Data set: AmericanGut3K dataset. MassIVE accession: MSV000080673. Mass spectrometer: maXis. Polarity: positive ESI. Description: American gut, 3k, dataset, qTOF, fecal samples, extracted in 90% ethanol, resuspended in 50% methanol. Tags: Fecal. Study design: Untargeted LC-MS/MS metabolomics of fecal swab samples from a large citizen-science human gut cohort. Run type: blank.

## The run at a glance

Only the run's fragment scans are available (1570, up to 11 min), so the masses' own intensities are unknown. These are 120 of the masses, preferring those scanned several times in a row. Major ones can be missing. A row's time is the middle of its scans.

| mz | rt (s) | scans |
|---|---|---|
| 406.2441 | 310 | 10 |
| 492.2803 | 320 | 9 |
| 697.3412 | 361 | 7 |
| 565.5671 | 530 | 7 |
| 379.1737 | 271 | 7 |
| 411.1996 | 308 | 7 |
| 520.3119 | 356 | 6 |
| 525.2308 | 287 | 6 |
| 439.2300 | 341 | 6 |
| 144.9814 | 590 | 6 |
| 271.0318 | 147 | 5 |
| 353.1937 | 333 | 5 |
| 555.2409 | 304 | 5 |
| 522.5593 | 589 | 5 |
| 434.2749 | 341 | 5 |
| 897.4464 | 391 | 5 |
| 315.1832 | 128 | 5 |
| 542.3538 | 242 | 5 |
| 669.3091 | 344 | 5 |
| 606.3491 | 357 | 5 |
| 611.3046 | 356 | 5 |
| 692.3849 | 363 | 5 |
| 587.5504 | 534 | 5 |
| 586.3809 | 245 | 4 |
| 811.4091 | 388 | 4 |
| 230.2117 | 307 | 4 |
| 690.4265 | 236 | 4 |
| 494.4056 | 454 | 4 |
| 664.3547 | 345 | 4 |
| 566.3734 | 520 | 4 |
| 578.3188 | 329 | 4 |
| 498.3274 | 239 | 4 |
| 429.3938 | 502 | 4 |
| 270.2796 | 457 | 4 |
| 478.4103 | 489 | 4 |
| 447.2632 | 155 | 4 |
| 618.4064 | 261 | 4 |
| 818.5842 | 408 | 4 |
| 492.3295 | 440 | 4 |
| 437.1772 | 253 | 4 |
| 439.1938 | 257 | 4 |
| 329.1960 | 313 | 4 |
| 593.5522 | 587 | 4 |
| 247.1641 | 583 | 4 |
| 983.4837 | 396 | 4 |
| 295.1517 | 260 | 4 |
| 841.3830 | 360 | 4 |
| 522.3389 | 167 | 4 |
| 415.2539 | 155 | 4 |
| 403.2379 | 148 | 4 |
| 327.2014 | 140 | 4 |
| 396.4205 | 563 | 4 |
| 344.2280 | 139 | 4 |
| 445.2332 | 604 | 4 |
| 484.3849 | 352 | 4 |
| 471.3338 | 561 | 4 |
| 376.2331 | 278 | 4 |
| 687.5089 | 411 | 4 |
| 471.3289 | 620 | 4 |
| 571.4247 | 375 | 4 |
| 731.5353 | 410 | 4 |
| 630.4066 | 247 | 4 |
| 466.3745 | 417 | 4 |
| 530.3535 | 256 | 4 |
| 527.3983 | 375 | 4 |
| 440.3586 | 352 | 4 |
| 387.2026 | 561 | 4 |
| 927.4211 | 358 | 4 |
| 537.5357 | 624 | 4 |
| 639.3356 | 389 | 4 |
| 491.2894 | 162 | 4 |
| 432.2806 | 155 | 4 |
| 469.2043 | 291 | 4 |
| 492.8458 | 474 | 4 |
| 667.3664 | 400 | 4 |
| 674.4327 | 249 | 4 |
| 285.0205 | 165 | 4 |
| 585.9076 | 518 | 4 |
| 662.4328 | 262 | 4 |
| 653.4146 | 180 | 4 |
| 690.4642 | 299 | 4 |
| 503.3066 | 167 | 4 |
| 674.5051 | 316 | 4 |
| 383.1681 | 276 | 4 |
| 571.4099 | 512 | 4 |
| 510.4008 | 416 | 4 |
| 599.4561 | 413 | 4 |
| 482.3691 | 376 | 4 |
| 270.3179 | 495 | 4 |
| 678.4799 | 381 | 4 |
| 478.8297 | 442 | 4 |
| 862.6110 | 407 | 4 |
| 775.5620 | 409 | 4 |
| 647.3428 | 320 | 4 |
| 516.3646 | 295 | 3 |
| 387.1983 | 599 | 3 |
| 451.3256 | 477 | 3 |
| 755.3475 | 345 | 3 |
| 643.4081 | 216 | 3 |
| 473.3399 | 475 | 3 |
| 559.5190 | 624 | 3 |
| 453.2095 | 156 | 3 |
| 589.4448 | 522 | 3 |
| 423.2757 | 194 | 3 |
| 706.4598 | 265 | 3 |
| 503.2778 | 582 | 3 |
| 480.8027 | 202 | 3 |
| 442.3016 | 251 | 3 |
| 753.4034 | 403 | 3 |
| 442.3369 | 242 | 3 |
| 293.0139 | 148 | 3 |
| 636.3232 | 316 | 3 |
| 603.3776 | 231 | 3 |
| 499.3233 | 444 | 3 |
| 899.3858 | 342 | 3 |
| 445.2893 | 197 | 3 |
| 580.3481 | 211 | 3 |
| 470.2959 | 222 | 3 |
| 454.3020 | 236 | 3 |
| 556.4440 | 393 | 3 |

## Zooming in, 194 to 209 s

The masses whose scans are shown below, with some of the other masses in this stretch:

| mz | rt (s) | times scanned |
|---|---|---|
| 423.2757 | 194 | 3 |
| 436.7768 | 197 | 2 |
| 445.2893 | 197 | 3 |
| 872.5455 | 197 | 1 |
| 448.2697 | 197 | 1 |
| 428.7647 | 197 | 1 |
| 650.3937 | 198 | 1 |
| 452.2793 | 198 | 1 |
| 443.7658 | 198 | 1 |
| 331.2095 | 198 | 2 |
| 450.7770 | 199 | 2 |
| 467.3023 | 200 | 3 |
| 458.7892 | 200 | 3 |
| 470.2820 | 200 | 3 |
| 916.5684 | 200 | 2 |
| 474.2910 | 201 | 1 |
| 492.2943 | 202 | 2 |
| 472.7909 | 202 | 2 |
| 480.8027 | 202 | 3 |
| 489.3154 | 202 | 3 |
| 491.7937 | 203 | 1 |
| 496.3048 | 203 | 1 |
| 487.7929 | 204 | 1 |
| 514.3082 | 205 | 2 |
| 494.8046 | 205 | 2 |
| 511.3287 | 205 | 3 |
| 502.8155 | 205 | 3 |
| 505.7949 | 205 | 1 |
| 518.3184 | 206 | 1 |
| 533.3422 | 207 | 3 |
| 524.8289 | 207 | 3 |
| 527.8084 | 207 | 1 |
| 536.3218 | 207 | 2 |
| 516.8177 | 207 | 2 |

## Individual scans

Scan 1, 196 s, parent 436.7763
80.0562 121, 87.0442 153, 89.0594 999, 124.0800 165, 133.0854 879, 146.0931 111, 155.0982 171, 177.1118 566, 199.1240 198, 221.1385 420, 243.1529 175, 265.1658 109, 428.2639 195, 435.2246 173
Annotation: Low-mass fragments fit 89.0594 C4H9O2+, 87.0442 C4H7O2+. Possible markers: 89.0594 (polyethylene glycol unit). No confident formula. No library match.

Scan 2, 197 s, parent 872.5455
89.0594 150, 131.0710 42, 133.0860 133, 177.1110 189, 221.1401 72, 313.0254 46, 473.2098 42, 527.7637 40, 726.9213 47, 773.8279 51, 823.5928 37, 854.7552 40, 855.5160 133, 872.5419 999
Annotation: Best ion formula, uncertain: C38H82NO20+.

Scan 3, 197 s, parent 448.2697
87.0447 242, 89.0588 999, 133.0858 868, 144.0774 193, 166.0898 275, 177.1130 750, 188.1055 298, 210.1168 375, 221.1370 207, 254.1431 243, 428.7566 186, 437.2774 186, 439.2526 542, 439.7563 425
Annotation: Low-mass fragments fit 89.0588 C4H9O2+, 87.0447 C4H7O2+. Possible markers: 89.0588 (polyethylene glycol unit). No confident formula. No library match.

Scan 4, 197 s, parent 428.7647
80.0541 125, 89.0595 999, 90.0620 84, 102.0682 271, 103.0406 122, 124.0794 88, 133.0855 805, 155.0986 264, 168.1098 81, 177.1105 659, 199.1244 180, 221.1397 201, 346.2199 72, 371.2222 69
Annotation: Low-mass fragments fit 89.0595 C4H9O2+. Possible markers: 89.0595 (polyethylene glycol unit). No confident formula. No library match.

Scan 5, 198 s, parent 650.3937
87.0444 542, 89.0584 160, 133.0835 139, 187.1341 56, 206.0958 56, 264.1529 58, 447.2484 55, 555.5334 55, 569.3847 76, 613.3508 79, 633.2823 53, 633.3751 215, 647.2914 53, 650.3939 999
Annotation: Tentatively COC(=O)CCOCCOCCOCCOCCOCCOCCOCCOCCOCCOCCOCCOCCO (C28H56O15, [M+NH4]+).

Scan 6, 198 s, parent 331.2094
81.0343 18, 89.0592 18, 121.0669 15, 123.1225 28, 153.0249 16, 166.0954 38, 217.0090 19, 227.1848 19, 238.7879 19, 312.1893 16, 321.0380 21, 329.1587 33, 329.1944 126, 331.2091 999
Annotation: Low-mass fragments fit 89.0592 C4H9O2+, 81.0343 C5H5O+. No confident formula. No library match.

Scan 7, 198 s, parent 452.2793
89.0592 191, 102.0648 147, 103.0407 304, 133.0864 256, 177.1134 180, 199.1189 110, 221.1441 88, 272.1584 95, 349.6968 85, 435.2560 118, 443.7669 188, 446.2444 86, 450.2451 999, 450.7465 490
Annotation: Best ion formula, uncertain: C21H43NO7P+. The call may need more than this one scan. Some main peaks are unassigned, so the spectrum may be mixed.

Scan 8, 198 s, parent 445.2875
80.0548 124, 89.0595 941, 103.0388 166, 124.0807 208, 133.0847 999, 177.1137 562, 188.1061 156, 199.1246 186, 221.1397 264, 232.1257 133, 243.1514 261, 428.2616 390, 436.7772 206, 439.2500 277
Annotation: Precursor loses NH3 to 428.2616. Low-mass fragments fit 103.0388 C4H7O3+, 89.0595 C4H9O2+. Possible markers: 89.0595 (polyethylene glycol unit). No confident formula. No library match.

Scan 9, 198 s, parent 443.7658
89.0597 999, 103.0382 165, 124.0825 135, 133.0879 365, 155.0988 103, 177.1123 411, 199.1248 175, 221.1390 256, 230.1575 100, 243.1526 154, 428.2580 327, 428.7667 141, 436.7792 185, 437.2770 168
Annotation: Low-mass fragments fit 103.0382 C4H7O3+, 89.0597 C4H9O2+. Possible markers: 89.0597 (polyethylene glycol unit). No confident formula. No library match.

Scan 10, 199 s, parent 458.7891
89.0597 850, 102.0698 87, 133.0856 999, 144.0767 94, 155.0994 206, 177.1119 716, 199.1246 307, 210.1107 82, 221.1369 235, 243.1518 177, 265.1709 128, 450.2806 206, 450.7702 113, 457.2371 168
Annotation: Low-mass fragments fit 89.0597 C4H9O2+. Possible markers: 89.0597 (polyethylene glycol unit). No confident formula. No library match.

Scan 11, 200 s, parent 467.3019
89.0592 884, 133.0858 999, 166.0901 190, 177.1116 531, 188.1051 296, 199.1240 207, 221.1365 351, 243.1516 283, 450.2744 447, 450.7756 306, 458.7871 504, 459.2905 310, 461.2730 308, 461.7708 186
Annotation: Best ion formula, uncertain: C26H43O7+. A better scan would help confirm this.

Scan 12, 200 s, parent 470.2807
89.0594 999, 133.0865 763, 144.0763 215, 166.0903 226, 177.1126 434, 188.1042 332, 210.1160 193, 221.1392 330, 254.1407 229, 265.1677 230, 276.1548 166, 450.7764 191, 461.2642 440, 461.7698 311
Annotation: Low-mass fragments fit 89.0594 C4H9O2+. Possible markers: 89.0594 (polyethylene glycol unit). No confident formula. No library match.

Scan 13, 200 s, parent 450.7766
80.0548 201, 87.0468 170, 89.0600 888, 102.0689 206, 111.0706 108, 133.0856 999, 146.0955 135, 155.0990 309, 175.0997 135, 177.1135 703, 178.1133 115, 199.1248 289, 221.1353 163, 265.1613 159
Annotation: Low-mass fragments fit 146.0955 C10H12N+, 89.0600 C4H9O2+. Possible markers: 89.0600 (polyethylene glycol unit). No confident formula. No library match.

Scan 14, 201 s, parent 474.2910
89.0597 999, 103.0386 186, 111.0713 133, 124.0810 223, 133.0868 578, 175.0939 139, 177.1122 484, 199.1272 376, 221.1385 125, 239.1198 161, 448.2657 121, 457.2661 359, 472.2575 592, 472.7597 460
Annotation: Best ion formula, uncertain: C20H44NO11+.

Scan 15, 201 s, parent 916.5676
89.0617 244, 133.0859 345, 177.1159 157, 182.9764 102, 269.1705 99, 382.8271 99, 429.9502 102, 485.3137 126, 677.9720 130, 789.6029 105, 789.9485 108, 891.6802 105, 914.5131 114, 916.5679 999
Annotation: Best ion formula, uncertain: C40H86NO21+.

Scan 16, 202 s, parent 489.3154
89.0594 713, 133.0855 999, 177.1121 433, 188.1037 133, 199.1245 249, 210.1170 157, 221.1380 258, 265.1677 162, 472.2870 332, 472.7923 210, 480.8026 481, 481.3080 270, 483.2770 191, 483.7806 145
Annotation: Precursor loses NH3 to 472.2870. Low-mass fragments fit 89.0594 C4H9O2+. Possible markers: 89.0594 (polyethylene glycol unit). No confident formula. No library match.

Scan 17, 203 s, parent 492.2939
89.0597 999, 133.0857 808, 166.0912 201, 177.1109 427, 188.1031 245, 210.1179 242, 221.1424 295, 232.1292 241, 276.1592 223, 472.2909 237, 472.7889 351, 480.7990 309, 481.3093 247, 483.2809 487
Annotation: Low-mass fragments fit 89.0597 C4H9O2+. Possible markers: 89.0597 (polyethylene glycol unit). No confident formula. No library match.

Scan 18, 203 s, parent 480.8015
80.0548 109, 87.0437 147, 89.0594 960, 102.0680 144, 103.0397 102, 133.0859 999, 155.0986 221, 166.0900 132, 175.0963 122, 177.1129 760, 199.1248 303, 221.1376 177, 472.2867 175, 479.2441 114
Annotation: Low-mass fragments fit 103.0397 C4H7O3+, 89.0594 C4H9O2+, 87.0437 C4H7O2+. Possible markers: 89.0594 (polyethylene glycol unit). No confident formula. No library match.

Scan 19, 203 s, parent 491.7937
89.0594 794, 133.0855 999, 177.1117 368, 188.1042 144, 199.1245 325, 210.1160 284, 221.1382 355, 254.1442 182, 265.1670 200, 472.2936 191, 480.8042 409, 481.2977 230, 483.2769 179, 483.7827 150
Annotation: Low-mass fragments fit 89.0594 C4H9O2+. Possible markers: 89.0594 (polyethylene glycol unit). No confident formula. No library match.

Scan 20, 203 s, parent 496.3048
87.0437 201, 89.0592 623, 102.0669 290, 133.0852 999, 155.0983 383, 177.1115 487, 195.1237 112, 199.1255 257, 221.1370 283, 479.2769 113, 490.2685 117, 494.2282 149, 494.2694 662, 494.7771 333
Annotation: Precursor loses NH3 to 479.2769. Low-mass fragments fit 89.0592 C4H9O2+, 87.0437 C4H7O2+. Possible markers: 89.0592 (polyethylene glycol unit). No confident formula. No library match.

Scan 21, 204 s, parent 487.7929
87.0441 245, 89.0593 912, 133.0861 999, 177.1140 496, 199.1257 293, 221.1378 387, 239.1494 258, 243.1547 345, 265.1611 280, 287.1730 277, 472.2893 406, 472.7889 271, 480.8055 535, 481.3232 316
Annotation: Low-mass fragments fit 89.0593 C4H9O2+, 87.0441 C4H7O2+. Possible markers: 89.0593 (polyethylene glycol unit). No confident formula. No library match.

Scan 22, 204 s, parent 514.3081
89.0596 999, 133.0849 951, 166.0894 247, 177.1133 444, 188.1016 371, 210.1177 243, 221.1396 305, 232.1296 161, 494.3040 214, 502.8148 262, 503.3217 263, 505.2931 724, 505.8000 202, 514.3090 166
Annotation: Low-mass fragments fit 89.0596 C4H9O2+. Possible markers: 89.0596 (polyethylene glycol unit). No confident formula. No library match.

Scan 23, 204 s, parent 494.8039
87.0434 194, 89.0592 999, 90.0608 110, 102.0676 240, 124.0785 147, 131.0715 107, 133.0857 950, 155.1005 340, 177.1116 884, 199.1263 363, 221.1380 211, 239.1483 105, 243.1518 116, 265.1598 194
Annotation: Low-mass fragments fit 89.0592 C4H9O2+, 87.0434 C4H7O2+. Possible markers: 89.0592 (polyethylene glycol unit). No confident formula. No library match.

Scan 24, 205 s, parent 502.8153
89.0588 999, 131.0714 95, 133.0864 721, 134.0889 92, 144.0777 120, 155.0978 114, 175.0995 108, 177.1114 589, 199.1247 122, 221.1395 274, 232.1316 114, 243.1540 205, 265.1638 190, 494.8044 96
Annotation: Low-mass fragments fit 89.0588 C4H9O2+. Possible markers: 89.0588 (polyethylene glycol unit). No confident formula. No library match.

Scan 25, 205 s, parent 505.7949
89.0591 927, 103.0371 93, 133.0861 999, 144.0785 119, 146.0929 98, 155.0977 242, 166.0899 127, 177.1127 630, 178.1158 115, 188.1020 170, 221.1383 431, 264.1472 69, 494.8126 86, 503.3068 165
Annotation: Low-mass fragments fit 89.0591 C4H9O2+. Possible markers: 89.0591 (polyethylene glycol unit). No confident formula. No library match.

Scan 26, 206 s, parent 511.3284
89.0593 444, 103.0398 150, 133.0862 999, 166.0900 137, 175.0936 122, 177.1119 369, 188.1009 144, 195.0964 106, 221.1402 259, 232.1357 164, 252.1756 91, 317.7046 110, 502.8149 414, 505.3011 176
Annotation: Best ion formula, uncertain: C28H47O8+. A better scan would help confirm this.
Peak formulas, by exact mass: 103.0398 = C4H7O3+

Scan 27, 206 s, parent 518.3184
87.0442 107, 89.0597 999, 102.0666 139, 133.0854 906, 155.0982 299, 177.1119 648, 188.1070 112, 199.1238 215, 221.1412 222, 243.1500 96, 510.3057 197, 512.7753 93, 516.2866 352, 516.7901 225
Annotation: Best ion formula, uncertain: C22H48NO12+. A better scan would help confirm this.
Peak formulas, by exact mass: 87.0442 = C4H7O2+ | 89.0597 = C4H9O2+ | 188.1070 = C12H14NO+ | 221.1412 = C13H19NO2+•
Ranked candidates: NOCCOCCOCCOCCOCCOCCOCCOCCOCCOCCOCCO as [M+H]+ (0.12) | CC(=O)OCCOCCOCCOCCOCCOCCOCCOCCOCCOCCO as [M+NH4]+ (in silico) (0.03) | something else (0.85)

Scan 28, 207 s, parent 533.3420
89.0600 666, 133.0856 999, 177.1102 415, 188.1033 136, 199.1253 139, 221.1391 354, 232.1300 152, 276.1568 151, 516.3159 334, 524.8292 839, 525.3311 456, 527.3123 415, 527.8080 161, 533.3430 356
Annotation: Precursor loses NH3 to 516.3159. Low-mass fragments fit 89.0600 C4H9O2+. Possible markers: 89.0600 (polyethylene glycol unit). No confident formula. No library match.

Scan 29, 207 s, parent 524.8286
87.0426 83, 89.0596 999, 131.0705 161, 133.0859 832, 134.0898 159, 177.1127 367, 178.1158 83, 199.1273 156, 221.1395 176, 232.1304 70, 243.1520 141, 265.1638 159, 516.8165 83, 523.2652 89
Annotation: Low-mass fragments fit 131.0705 C6H11O3+, 89.0596 C4H9O2+. Possible markers: 89.0596 (polyethylene glycol unit). No confident formula. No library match.

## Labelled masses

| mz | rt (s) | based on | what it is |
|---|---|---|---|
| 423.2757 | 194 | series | likely a PEG-type polymer or detergent, in a series with steps of C2H4O |
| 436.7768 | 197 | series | likely a PEG-type polymer or detergent, in a series with steps of C2H4O |
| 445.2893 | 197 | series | likely a PEG-type polymer or detergent, in a series with steps of C2H4O |
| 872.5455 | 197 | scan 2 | tentatively C38H82NO20+ |
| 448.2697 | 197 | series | likely a PEG-type polymer or detergent, in a series with steps of C2H4O |
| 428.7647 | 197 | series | likely a PEG-type polymer or detergent, in a series with steps of C2H4O |
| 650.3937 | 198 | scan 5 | tentatively COC(=O)CCOCCOCCOCCOCCOCCOCCOCCOCCOCCOCCOCCOCCO, C28H56O15 [M+NH4]+, usually a lab contaminant |
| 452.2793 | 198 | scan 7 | tentatively C21H43NO7P+ (the spectrum may be mixed) |
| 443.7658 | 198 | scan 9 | no label |
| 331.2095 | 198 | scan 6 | no label |
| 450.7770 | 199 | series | likely a PEG-type polymer or detergent, in a series with steps of C2H4O |
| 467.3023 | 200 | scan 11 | tentatively C26H43O7+, in a PEG-type series, so probably a contaminant |
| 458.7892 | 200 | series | likely a PEG-type polymer or detergent, in a series with steps of C2H4O |
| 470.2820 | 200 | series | likely a PEG-type polymer or detergent, in a series with steps of C2H4O |
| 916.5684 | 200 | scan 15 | tentatively C40H86NO21+ |
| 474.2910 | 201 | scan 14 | tentatively C20H44NO11+ |
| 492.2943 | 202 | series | likely a PEG-type polymer or detergent, in a series with steps of C2H4O |
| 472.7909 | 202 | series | likely a PEG-type polymer or detergent, in a series with steps of C2H4O |
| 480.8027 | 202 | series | likely a PEG-type polymer or detergent, in a series with steps of C2H4O |
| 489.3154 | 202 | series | likely a PEG-type polymer or detergent, in a series with steps of C2H4O |
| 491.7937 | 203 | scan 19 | no label |
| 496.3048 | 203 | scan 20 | no label |
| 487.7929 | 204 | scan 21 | no label |
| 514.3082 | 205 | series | likely a PEG-type polymer or detergent, in a series with steps of C2H4O |
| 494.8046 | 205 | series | likely a PEG-type polymer or detergent, in a series with steps of C2H4O |
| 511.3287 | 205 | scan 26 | tentatively C28H47O8+, in a PEG-type series, so probably a contaminant |
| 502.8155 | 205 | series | likely a PEG-type polymer or detergent, in a series with steps of C2H4O |
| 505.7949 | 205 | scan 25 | no label |
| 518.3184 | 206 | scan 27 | tentatively C22H48NO12+ |
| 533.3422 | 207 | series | likely a PEG-type polymer or detergent, in a series with steps of C2H4O |
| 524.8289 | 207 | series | likely a PEG-type polymer or detergent, in a series with steps of C2H4O |
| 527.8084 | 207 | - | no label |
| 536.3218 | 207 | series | likely a PEG-type polymer or detergent, in a series with steps of C2H4O |
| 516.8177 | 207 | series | likely a PEG-type polymer or detergent, in a series with steps of C2H4O |